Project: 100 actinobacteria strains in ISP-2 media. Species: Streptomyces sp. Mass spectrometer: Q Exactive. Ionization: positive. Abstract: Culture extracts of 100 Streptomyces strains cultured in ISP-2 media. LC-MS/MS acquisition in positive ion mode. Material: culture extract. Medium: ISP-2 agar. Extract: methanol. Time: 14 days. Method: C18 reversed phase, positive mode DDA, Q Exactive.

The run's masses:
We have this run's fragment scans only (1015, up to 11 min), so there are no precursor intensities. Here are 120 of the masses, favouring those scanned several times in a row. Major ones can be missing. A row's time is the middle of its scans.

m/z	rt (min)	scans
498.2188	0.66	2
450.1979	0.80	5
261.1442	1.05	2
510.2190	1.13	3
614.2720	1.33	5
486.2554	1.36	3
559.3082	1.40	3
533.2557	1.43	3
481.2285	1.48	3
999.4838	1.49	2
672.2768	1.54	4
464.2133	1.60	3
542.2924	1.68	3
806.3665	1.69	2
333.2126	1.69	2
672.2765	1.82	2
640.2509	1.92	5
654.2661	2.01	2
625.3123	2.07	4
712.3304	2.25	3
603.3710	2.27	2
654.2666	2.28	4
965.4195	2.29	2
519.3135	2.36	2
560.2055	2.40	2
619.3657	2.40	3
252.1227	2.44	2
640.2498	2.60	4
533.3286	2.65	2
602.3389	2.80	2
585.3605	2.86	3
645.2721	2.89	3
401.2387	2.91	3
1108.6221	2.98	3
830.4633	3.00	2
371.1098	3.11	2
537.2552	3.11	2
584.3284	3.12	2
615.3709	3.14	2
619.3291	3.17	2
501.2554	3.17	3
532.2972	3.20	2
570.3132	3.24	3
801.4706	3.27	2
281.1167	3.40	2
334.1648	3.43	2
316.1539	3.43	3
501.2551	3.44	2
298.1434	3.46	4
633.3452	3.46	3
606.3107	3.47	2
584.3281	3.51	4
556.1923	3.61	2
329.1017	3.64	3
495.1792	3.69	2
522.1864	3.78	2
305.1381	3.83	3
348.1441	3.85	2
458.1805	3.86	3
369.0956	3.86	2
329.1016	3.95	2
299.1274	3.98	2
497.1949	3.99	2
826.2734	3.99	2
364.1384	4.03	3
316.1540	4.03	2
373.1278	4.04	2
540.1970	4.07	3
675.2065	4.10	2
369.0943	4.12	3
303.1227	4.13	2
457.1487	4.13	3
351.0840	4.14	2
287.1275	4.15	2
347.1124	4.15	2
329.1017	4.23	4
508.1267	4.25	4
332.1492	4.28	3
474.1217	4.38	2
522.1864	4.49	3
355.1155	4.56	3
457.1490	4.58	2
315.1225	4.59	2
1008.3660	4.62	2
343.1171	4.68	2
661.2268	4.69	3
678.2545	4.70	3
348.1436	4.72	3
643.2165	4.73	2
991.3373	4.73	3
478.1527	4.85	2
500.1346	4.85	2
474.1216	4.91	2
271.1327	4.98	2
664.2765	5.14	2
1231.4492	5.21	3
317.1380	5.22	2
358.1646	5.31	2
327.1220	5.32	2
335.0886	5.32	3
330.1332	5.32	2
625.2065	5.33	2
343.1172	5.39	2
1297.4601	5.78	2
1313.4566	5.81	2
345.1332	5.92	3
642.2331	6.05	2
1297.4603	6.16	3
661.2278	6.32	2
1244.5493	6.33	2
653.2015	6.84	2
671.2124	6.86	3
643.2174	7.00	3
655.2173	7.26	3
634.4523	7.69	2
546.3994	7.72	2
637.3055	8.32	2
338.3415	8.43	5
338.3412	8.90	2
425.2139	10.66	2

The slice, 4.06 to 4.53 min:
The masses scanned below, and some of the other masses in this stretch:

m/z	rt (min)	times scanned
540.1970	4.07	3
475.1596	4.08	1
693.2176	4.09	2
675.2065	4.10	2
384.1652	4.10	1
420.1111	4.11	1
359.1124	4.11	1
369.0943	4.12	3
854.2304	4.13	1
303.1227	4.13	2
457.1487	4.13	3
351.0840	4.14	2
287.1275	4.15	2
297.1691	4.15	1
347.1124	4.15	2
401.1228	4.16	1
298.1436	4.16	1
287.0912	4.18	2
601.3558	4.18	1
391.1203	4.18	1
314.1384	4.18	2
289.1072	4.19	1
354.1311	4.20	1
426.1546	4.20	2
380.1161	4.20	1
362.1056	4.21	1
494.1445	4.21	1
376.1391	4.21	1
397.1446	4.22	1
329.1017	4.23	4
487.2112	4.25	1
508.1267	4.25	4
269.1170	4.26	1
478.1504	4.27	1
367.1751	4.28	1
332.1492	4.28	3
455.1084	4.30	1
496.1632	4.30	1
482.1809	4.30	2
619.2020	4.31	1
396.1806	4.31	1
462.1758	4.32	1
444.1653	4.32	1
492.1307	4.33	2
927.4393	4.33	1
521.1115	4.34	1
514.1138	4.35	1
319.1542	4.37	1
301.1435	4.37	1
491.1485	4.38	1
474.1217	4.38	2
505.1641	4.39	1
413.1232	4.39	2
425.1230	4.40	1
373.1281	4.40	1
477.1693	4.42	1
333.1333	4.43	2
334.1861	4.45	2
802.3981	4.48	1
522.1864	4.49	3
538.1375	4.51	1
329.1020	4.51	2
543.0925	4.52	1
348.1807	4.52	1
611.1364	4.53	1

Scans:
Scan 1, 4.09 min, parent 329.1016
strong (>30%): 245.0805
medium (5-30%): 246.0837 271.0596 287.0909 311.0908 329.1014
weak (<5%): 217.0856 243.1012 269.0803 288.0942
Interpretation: The ion is C18H17O6+. Estimated probability 1.00.
Peak assignments: m/z 329.1014 C18H17O6+ (precursor) | m/z 311.0908 C18H15O5+ (loss of H2O) | m/z 287.0909 C16H15O5+ (loss of C2H2O) | m/z 271.0596 C15H11O5+ (loss of C3H6O) | m/z 245.0805 C14H13O4+ (loss of C4H4O2)

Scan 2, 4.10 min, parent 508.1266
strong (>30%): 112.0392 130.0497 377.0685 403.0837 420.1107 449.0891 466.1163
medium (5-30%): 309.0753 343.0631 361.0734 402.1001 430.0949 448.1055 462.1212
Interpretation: Likely formula C23H25NO10S ([M+H]+, ion C23H26NO10S+). Estimated probability 0.98.
Peak assignments: m/z 466.1163 C21H24NO9S+ (loss of C2H2O) | m/z 462.1212 C22H24NO8S+ (loss of CH2O2) | m/z 449.0891 C21H21O9S+ (loss of C2H5NO) | m/z 448.1055 C21H22NO8S+ (loss of C2H4O2) | m/z 430.0949 C21H20NO7S+ (loss of C2H6O3) | m/z 420.1107 C20H22NO7S+ (loss of C3H4O3) | m/z 403.0837 C20H19O7S+ | m/z 402.1001 C20H20NO6S+ | m/z 377.0685 C18H17O7S+ | m/z 361.0734 C18H17O6S+ | m/z 343.0631 C18H15O5S+ | m/z 309.0753 C18H13O5+ | m/z 130.0497 C5H8NO3+ | m/z 112.0392 C5H6NO2+

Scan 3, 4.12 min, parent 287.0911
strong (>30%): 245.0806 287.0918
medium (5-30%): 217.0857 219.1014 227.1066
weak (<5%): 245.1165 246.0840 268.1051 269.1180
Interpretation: Best ion formula, uncertain: C16H15O5+. Estimated probability 0.77.
Chance of each structure for C16H14O5 [M+H]+: 0.08 (8,8-dimethyl-2-oxopyrano[2,3-f]chromen-5-yl) acetate, CC(=O)Oc1cc2c(c3oc(=O)ccc13)C=CC(C)(C)O2 | 0.07 (2,2-dimethyl-8-oxopyrano[2,3-h]chromen-5-yl) acetate, CC(=O)Oc1cc2oc(=O)ccc2c2c1C=CC(C)(C)O2 | 0.03 (8,8-dimethyl-4-oxopyrano[2,3-h]chromen-5-yl) acetate, CC(=O)Oc1cc2c(c3occc(=O)c13)C=CC(C)(C)O2 | 0.82 not listed
Peak assignments: m/z 287.0918 C16H15O5+ (precursor) | m/z 245.0806 C14H13O4+ (loss of C2H2O) | m/z 217.0857 C13H13O3+ (loss of C3H2O2)

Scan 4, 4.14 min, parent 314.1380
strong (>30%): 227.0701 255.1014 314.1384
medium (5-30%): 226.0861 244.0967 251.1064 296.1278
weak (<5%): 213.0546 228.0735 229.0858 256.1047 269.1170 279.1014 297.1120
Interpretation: The ion is C18H20NO4+. Estimated probability 0.97.
Peak assignments: m/z 314.1384 C18H20NO4+ (precursor) | m/z 297.1120 C18H17O4+ (loss of NH3) | m/z 296.1278 C18H18NO3+ (loss of H2O) | m/z 279.1014 C18H15O3+ (loss of H2O + NH3) | m/z 269.1170 C17H17O3+ (loss of CH3NO) | m/z 255.1014 C16H15O3+ (loss of C2H5NO) | m/z 251.1064 C17H15O2+ (loss of CH5NO2) | m/z 244.0967 C14H14NO3+ (loss of C4H6O) | m/z 229.0858 C14H13O3+ (loss of C4H7NO) | m/z 227.0701 C14H11O3+ (loss of C4H9NO) | m/z 226.0861 C14H12NO2+ (loss of C4H8O2) | m/z 213.0546 C13H9O3+

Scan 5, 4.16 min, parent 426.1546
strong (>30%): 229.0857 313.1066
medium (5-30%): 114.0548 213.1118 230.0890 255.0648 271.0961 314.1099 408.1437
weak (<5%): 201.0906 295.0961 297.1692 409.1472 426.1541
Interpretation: Best ion formula, uncertain: C23H24NO7+. Estimated probability 0.69.
Peak assignments: m/z 426.1541 C23H24NO7+ (precursor) | m/z 408.1437 C23H22NO6+ (loss of H2O) | m/z 313.1066 C18H17O5+ | m/z 271.0961 C16H15O4+ | m/z 255.0648 C15H11O4+ | m/z 229.0857 C14H13O3+ | m/z 213.1118 C11H17O4+ | m/z 114.0548 C5H8NO2+

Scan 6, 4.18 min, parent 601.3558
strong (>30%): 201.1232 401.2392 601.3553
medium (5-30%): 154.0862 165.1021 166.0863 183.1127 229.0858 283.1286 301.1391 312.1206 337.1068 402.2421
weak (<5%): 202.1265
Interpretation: Formula C27H48N6O9, ion [M+H]+. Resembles deferrioxamine E (O=C1CCC(=O)N(O)CCCCCNC(=O)CCC(=O)N(O)CCCCCNC(=O)CCC(=O)N(O)CCCCCN1) but not peak for peak; possibly an isomer.
Peak assignments: m/z 601.3553 C27H49N6O9+ (precursor) | m/z 401.2392 C18H33N4O6+ | m/z 283.1286 C13H19N2O5+ | m/z 201.1232 C9H17N2O3+ | m/z 183.1127 C9H15N2O2+ | m/z 166.0863 C9H12NO2+ | m/z 165.1021 C9H13N2O+ | m/z 154.0862 C8H12NO2+

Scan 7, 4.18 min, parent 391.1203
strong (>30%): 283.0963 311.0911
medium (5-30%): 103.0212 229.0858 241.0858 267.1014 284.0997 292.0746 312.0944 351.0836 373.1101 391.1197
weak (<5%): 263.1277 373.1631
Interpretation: Neutral losses: H2O to 373.1101. Ranked ion formulas (unconfirmed): C20H23O6S+, score 0.48. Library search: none.

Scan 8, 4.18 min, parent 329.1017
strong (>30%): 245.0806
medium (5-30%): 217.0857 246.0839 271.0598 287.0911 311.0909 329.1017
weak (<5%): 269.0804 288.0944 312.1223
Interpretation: The ion is C18H17O6+. Estimated probability 1.00.
Peak assignments: m/z 329.1017 C18H17O6+ (precursor) | m/z 311.0909 C18H15O5+ (loss of H2O) | m/z 287.0911 C16H15O5+ (loss of C2H2O) | m/z 271.0598 C15H11O5+ (loss of C3H6O) | m/z 245.0806 C14H13O4+ (loss of C4H4O2) | m/z 217.0857 C13H13O3+

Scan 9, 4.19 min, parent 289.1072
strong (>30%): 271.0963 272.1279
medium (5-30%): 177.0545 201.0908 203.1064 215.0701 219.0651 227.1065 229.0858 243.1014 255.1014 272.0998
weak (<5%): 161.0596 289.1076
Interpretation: The ion is C16H17O5+. May be an in-source fragment. Estimated probability 1.00.
Peak assignments: m/z 289.1076 C16H17O5+ (precursor) | m/z 271.0963 C16H15O4+ (loss of H2O) | m/z 243.1014 C15H15O3+ (loss of CH2O2) | m/z 229.0858 C14H13O3+ (loss of C2H4O2) | m/z 227.1065 C15H15O2+ (loss of CH2O3) | m/z 219.0651 C12H11O4+ (loss of C4H6O) | m/z 215.0701 C13H11O3+ (loss of C3H6O2) | m/z 203.1064 C13H15O2+ (loss of C3H2O3) | m/z 201.0908 C13H13O2+ (loss of C3H4O3) | m/z 177.0545 C10H9O3+ | m/z 161.0596 C10H9O2+

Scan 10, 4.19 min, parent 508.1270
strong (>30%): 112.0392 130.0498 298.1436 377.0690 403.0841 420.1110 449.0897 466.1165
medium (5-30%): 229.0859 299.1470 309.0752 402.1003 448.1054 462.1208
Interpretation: Likely formula C23H25NO10S ([M+H]+, ion C23H26NO10S+). Estimated probability 0.96.
Peak assignments: m/z 466.1165 C21H24NO9S+ (loss of C2H2O) | m/z 462.1208 C22H24NO8S+ (loss of CH2O2) | m/z 449.0897 C21H21O9S+ (loss of C2H5NO) | m/z 448.1054 C21H22NO8S+ (loss of C2H4O2) | m/z 420.1110 C20H22NO7S+ (loss of C3H4O3) | m/z 403.0841 C20H19O7S+ | m/z 402.1003 C20H20NO6S+ | m/z 377.0690 C18H17O7S+ | m/z 309.0752 C18H13O5+ | m/z 298.1436 C18H20NO3+ | m/z 229.0859 C14H13O3+ | m/z 130.0498 C5H8NO3+ | m/z 112.0392 C5H6NO2+

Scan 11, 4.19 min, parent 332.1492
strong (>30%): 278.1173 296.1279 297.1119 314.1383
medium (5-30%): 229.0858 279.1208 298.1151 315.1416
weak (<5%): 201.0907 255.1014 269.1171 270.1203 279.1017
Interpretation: Likely formula C18H21NO5 ([M+H]+, ion C18H22NO5+). Estimated probability 0.86.
Peak assignments: m/z 314.1383 C18H20NO4+ (loss of H2O) | m/z 297.1119 C18H17O4+ (loss of H2O + NH3) | m/z 296.1279 C18H18NO3+ (loss of 2 H2O) | m/z 278.1173 C18H16NO2+ (loss of 3 H2O) | m/z 229.0858 C14H13O3+

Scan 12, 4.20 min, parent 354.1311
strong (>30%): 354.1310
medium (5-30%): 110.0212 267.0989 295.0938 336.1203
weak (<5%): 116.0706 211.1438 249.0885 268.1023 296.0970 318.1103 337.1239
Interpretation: Best ion formula, uncertain: C18H21NNaO5+. Estimated probability 0.65.
Peak assignments: m/z 354.1310 C18H21NNaO5+ (precursor) | m/z 336.1203 C18H19NNaO4+ (loss of H2O) | m/z 295.0938 C16H16NaO4+ (loss of C2H5NO) | m/z 267.0989 C15H16NaO3+ (loss of C3H5NO2) | m/z 249.0885 C15H14NaO2+ | m/z 110.0212 C3H5NNaO2+

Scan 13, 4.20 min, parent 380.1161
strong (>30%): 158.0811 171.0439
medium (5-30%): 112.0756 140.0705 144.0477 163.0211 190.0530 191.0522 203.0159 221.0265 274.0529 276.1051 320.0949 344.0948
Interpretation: Best ion formula, uncertain: C18H22NO6S+. Estimated probability 0.69.
Peak assignments: m/z 344.0948 C18H18NO4S+ (loss of 2 H2O) | m/z 320.0949 C16H18NO4S+ (loss of C2H4O2) | m/z 276.1051 C15H18NO2S+ | m/z 274.0529 C14H12NO3S+ | m/z 221.0265 C11H9O3S+ | m/z 203.0159 C11H7O2S+ | m/z 191.0522 C11H11OS+ | m/z 190.0530 C7H12NO3S+ | m/z 171.0439 C11H7O2+ | m/z 163.0211 C9H7OS+ | m/z 158.0811 C7H12NO3+ | m/z 144.0477 C6H10NOS+ | m/z 140.0705 C7H10NO2+ | m/z 112.0756 C6H10NO+

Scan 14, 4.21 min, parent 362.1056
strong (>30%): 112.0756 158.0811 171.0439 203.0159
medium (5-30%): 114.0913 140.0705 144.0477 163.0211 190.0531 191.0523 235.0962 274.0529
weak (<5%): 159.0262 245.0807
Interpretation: Ion C18H20NO5S+; neutral C18H19NO5S, RDBE 10; structure open.
Peak assignments: m/z 274.0529 C14H12NO3S+ (loss of C4H8O2) | m/z 245.0807 C14H13O4+ | m/z 235.0962 C13H15O4+ | m/z 203.0159 C11H7O2S+ | m/z 191.0523 C11H11OS+ | m/z 190.0531 C7H12NO3S+ | m/z 171.0439 C11H7O2+ | m/z 163.0211 C9H7OS+ | m/z 159.0262 C10H7S+ | m/z 158.0811 C7H12NO3+ | m/z 144.0477 C6H10NOS+ | m/z 140.0705 C7H10NO2+ | m/z 114.0913 C6H12NO+ | m/z 112.0756 C6H10NO+

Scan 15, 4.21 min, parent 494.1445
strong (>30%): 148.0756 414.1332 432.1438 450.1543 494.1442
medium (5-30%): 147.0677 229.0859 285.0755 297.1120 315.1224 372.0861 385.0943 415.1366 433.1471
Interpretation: Neutral losses: CO2 to 450.1543. Ranked ion formulas (unconfirmed): C26H24NO9+, score 0.84; C21H29NNaO9S+, score 0.09. Under C26H24NO9+: assigned product ions: 450.1543 C25H24NO7+, 432.1438 C25H22NO6+, 414.1332 C25H20NO5+, 372.0861 C22H14NO5+, 315.1224 C18H19O5+, 297.1120 C18H17O4+, 285.0755 C16H13O5+, 229.0859 C14H13O3+, 148.0756 C9H10NO+. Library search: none.

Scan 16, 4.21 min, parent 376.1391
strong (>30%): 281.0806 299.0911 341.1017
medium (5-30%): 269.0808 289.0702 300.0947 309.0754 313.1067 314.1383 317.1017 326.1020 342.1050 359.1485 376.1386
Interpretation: The ion is C19H22NO7+. Estimated probability 0.96.
Peak assignments: m/z 376.1386 C19H22NO7+ (precursor) | m/z 341.1017 C19H17O6+ (loss of H2O + NH3) | m/z 326.1020 C18H16NO5+ | m/z 317.1017 C17H17O6+ (loss of C2H5NO) | m/z 314.1383 C18H20NO4+ (loss of CH2O3) | m/z 313.1067 C18H17O5+ (loss of CH5NO2) | m/z 309.0754 C18H13O5+ | m/z 299.0911 C17H15O5+ (loss of C2H7NO2) | m/z 289.0702 C15H13O6+ (loss of C4H9NO) | m/z 281.0806 C17H13O4+ | m/z 269.0808 C16H13O4+

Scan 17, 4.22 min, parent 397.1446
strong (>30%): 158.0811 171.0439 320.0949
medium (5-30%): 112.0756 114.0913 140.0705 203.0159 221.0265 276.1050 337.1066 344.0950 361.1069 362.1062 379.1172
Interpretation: Low-mass fragments fit 158.0811 C7H12NO3+, 140.0705 C7H10NO2+, 114.0913 C6H12NO+, 112.0756 C6H10NO+. No confident formula. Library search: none.

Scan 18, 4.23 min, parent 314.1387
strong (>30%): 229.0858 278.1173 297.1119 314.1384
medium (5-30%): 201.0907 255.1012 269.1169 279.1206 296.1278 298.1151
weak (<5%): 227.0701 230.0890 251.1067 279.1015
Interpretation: The ion is C18H20NO4+. Estimated probability 0.99.
Peak assignments: m/z 314.1384 C18H20NO4+ (precursor) | m/z 297.1119 C18H17O4+ (loss of NH3) | m/z 296.1278 C18H18NO3+ (loss of H2O) | m/z 279.1015 C18H15O3+ (loss of H2O + NH3) | m/z 278.1173 C18H16NO2+ (loss of 2 H2O) | m/z 269.1169 C17H17O3+ (loss of CH3NO) | m/z 255.1012 C16H15O3+ (loss of C2H5NO) | m/z 229.0858 C14H13O3+ (loss of C4H7NO) | m/z 227.0701 C14H11O3+ (loss of C4H9NO) | m/z 201.0907 C13H13O2+

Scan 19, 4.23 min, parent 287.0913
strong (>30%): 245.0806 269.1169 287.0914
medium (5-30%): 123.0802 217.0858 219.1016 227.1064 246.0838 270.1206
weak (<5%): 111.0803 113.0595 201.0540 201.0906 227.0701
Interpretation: Best ion formula, uncertain: C16H15O5+.

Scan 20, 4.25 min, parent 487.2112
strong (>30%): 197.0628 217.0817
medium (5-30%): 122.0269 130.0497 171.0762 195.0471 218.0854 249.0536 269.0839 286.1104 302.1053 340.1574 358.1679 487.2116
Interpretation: Low-mass fragments fit 171.0762 C7H11N2O3+, 130.0497 C5H8NO3+. Ranked ion formulas (unconfirmed): C22H35N2O8S+, score 0.33. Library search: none.

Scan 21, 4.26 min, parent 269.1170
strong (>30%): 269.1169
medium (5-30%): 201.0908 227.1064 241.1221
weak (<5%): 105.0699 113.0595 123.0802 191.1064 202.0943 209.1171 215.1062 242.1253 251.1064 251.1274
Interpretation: The ion is C17H17O3+. Estimated probability 0.99.
Peak assignments: m/z 269.1169 C17H17O3+ (precursor) | m/z 251.1064 C17H15O2+ (loss of H2O) | m/z 241.1221 C16H17O2+ (loss of CO) | m/z 227.1064 C15H15O2+ (loss of C2H2O) | m/z 201.0908 C13H13O2+ (loss of C4H4O) | m/z 123.0802 C8H11O+ | m/z 113.0595 C6H9O2+

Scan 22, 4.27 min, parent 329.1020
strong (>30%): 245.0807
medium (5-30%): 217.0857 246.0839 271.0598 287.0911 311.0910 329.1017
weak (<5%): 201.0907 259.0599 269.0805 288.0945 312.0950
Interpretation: The ion is C18H17O6+. Estimated probability 1.00.
Peak assignments: m/z 329.1017 C18H17O6+ (precursor) | m/z 311.0910 C18H15O5+ (loss of H2O) | m/z 287.0911 C16H15O5+ (loss of C2H2O) | m/z 271.0598 C15H11O5+ (loss of C3H6O) | m/z 245.0807 C14H13O4+ (loss of C4H4O2) | m/z 217.0857 C13H13O3+

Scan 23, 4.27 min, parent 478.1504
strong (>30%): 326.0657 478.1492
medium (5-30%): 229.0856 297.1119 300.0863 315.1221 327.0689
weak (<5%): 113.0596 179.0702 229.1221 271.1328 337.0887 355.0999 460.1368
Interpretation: Ranked ion formulas (unconfirmed): C26H24NO8+, score 0.67; C21H29NNaO8S+, score 0.10. Under C26H24NO8+: fragment formulas: 326.0657 C17H12NO6+, 315.1221 C18H19O5+, 300.0863 C16H14NO5+, 297.1119 C18H17O4+, 229.0856 C14H13O3+. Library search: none.

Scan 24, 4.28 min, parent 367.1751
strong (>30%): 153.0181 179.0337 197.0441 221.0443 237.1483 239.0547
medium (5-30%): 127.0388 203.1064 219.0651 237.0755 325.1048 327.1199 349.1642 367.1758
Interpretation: Best ion formula, uncertain: C19H27O7+. Estimated probability 0.89.
Peak assignments: m/z 367.1758 C19H27O7+ (precursor) | m/z 349.1642 C19H25O6+ (loss of H2O) | m/z 239.0547 C11H11O6+ | m/z 237.1483 C14H21O3+ | m/z 237.0755 C12H13O5+ | m/z 221.0443 C11H9O5+ | m/z 219.0651 C12H11O4+ | m/z 203.1064 C13H15O2+ | m/z 197.0441 C9H9O5+ | m/z 179.0337 C9H7O4+ | m/z 153.0181 C7H5O4+ | m/z 127.0388 C6H7O3+

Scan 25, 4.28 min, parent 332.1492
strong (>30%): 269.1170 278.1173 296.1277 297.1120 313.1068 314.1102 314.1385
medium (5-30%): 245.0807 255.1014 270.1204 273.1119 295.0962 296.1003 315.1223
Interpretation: The ion is C18H22NO5+. Estimated probability 0.97.
Peak assignments: m/z 315.1223 C18H19O5+ (loss of NH3) | m/z 314.1385 C18H20NO4+ (loss of H2O) | m/z 297.1120 C18H17O4+ (loss of H2O + NH3) | m/z 296.1277 C18H18NO3+ (loss of 2 H2O) | m/z 278.1173 C18H16NO2+ (loss of 3 H2O) | m/z 273.1119 C16H17O4+ (loss of C2H5NO) | m/z 269.1170 C17H17O3+ (loss of CH5NO2) | m/z 255.1014 C16H15O3+ (loss of C2H7NO2) | m/z 245.0807 C14H13O4+ (loss of C4H9NO)

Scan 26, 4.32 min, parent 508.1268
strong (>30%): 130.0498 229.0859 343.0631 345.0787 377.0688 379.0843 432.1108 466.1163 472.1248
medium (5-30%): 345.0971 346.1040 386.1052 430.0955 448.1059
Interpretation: Likely formula C23H25NO10S ([M+H]+, ion C23H26NO10S+). This scan alone may not settle the call. Estimated probability 0.83.
Peak assignments: m/z 466.1163 C21H24NO9S+ (loss of C2H2O) | m/z 448.1059 C21H22NO8S+ (loss of C2H4O2) | m/z 432.1108 C21H22NO7S+ (loss of C2H4O3) | m/z 430.0955 C21H20NO7S+ (loss of C2H6O3) | m/z 386.1052 C20H20NO5S+ | m/z 379.0843 C18H19O7S+ | m/z 377.0688 C18H17O7S+ | m/z 346.1040 C18H18O7+• | m/z 345.0971 C18H17O7+ | m/z 345.0787 C18H17O5S+ | m/z 343.0631 C18H15O5S+ | m/z 229.0859 C14H13O3+ | m/z 130.0498 C5H8NO3+

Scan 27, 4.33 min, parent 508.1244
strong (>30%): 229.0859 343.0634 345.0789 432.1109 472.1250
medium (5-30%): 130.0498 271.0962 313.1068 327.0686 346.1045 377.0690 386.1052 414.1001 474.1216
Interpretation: Likely formula C23H25NO10S ([M+H]+, ion C23H26NO10S+). This scan alone may not settle the call. Estimated probability 0.77.
Peak assignments: m/z 432.1109 C21H22NO7S+ (loss of C2H4O3) | m/z 414.1001 C21H20NO6S+ (loss of C2H6O4) | m/z 386.1052 C20H20NO5S+ | m/z 377.0690 C18H17O7S+ | m/z 346.1045 C18H18O7+• | m/z 345.0789 C18H17O5S+ | m/z 343.0634 C18H15O5S+ | m/z 327.0686 C18H15O4S+ | m/z 313.1068 C18H17O5+ | m/z 271.0962 C16H15O4+ | m/z 229.0859 C14H13O3+ | m/z 130.0498 C5H8NO3+

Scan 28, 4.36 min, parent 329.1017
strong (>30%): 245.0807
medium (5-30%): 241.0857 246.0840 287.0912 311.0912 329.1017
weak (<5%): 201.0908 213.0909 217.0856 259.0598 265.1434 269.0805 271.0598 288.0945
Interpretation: Likely formula C18H16O6 ([M+H]+, ion C18H17O6+). Estimated probability 0.87.
Peak assignments: m/z 329.1017 C18H17O6+ (precursor) | m/z 311.0912 C18H15O5+ (loss of H2O) | m/z 287.0912 C16H15O5+ (loss of C2H2O) | m/z 271.0598 C15H11O5+ (loss of C3H6O) | m/z 245.0807 C14H13O4+ (loss of C4H4O2) | m/z 241.0857 C15H13O3+ (loss of C3H4O3) | m/z 217.0856 C13H13O3+ | m/z 213.0909 C14H13O2+

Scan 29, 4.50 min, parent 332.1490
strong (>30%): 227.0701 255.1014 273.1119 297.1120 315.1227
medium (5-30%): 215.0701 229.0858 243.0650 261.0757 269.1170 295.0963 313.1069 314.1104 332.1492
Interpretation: The ion is C18H22NO5+. Estimated probability 1.00.
Peak assignments: m/z 332.1492 C18H22NO5+ (precursor) | m/z 315.1227 C18H19O5+ (loss of NH3) | m/z 297.1120 C18H17O4+ (loss of H2O + NH3) | m/z 273.1119 C16H17O4+ (loss of C2H5NO) | m/z 269.1170 C17H17O3+ (loss of CH5NO2) | m/z 261.0757 C14H13O5+ (loss of C4H9N) | m/z 255.1014 C16H15O3+ (loss of C2H7NO2) | m/z 243.0650 C14H11O4+ (loss of C4H11NO) | m/z 229.0858 C14H13O3+ | m/z 227.0701 C14H11O3+ | m/z 215.0701 C13H11O3+

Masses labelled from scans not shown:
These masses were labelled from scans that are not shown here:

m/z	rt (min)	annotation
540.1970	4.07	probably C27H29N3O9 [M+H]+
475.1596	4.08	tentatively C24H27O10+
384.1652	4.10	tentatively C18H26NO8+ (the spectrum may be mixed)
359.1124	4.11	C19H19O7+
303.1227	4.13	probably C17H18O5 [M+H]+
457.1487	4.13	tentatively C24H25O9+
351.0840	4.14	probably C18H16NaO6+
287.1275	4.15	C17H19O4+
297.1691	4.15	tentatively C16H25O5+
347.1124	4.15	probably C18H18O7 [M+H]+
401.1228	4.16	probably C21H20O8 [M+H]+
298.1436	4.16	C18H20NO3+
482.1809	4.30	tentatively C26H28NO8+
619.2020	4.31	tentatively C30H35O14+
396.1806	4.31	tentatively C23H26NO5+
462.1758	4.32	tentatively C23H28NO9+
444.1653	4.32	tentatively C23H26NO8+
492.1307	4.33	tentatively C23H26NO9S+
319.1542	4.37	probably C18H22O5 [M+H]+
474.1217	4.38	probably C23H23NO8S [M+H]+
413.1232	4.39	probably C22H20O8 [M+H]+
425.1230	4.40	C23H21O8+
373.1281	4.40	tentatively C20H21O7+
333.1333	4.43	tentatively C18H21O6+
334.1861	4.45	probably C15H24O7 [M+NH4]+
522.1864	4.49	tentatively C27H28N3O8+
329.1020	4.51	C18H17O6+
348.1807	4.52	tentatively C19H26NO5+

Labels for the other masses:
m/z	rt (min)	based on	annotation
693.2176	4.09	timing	probably [2M+H]+ of the molecule that gives 347.1124 (C18H18O7)
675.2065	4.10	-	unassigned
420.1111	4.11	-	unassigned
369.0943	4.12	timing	probably [M+Na]+ of the molecule that gives 347.1124 (C18H18O7)
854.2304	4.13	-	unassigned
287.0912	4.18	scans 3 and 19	tentatively C16H15O5+
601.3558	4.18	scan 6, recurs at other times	tentatively deferrioxamine E or an isomer, C27H48N6O9 [M+H]+ (perhaps background, or a peak's tail)
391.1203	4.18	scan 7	unassigned
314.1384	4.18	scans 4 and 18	C18H20NO4+
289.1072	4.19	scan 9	C16H17O5+
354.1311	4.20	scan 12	tentatively C18H21NNaO5+
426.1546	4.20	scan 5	tentatively C23H24NO7+
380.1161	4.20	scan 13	tentatively C18H22NO6S+
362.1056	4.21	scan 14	C18H20NO5S+
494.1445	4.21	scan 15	unassigned
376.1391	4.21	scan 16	C19H22NO7+
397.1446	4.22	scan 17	unassigned
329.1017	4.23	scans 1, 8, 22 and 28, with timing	probably [M+H-H2O]+ of the molecule that gives 347.1124 (C18H18O7)
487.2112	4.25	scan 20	unassigned
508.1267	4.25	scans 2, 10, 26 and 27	probably C23H25NO10S [M+H]+
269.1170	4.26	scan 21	C17H17O3+
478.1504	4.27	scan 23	unassigned
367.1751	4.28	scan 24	tentatively C19H27O7+
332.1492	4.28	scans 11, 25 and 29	probably C18H21NO5 [M+H]+
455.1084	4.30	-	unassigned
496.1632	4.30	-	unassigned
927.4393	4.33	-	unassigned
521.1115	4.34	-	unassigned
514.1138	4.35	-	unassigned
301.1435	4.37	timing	probably [M+H-H2O]+ of the molecule that gives 319.1542 (C18H22O5)
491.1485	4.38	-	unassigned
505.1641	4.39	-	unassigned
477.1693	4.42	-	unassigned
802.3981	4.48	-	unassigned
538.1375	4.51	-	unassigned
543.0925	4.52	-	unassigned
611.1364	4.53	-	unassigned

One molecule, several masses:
- At 4.15 min, 4 masses probably come from one molecule, C18H18O7: 347.1124 [M+H]+, 369.0943 [M+Na]+, 329.1017 [M+H-H2O]+ and 693.2176 [2M+H]+.
- At 4.37 min, 2 masses probably come from one molecule, C18H22O5: 319.1542 [M+H]+ and 301.1435 [M+H-H2O]+.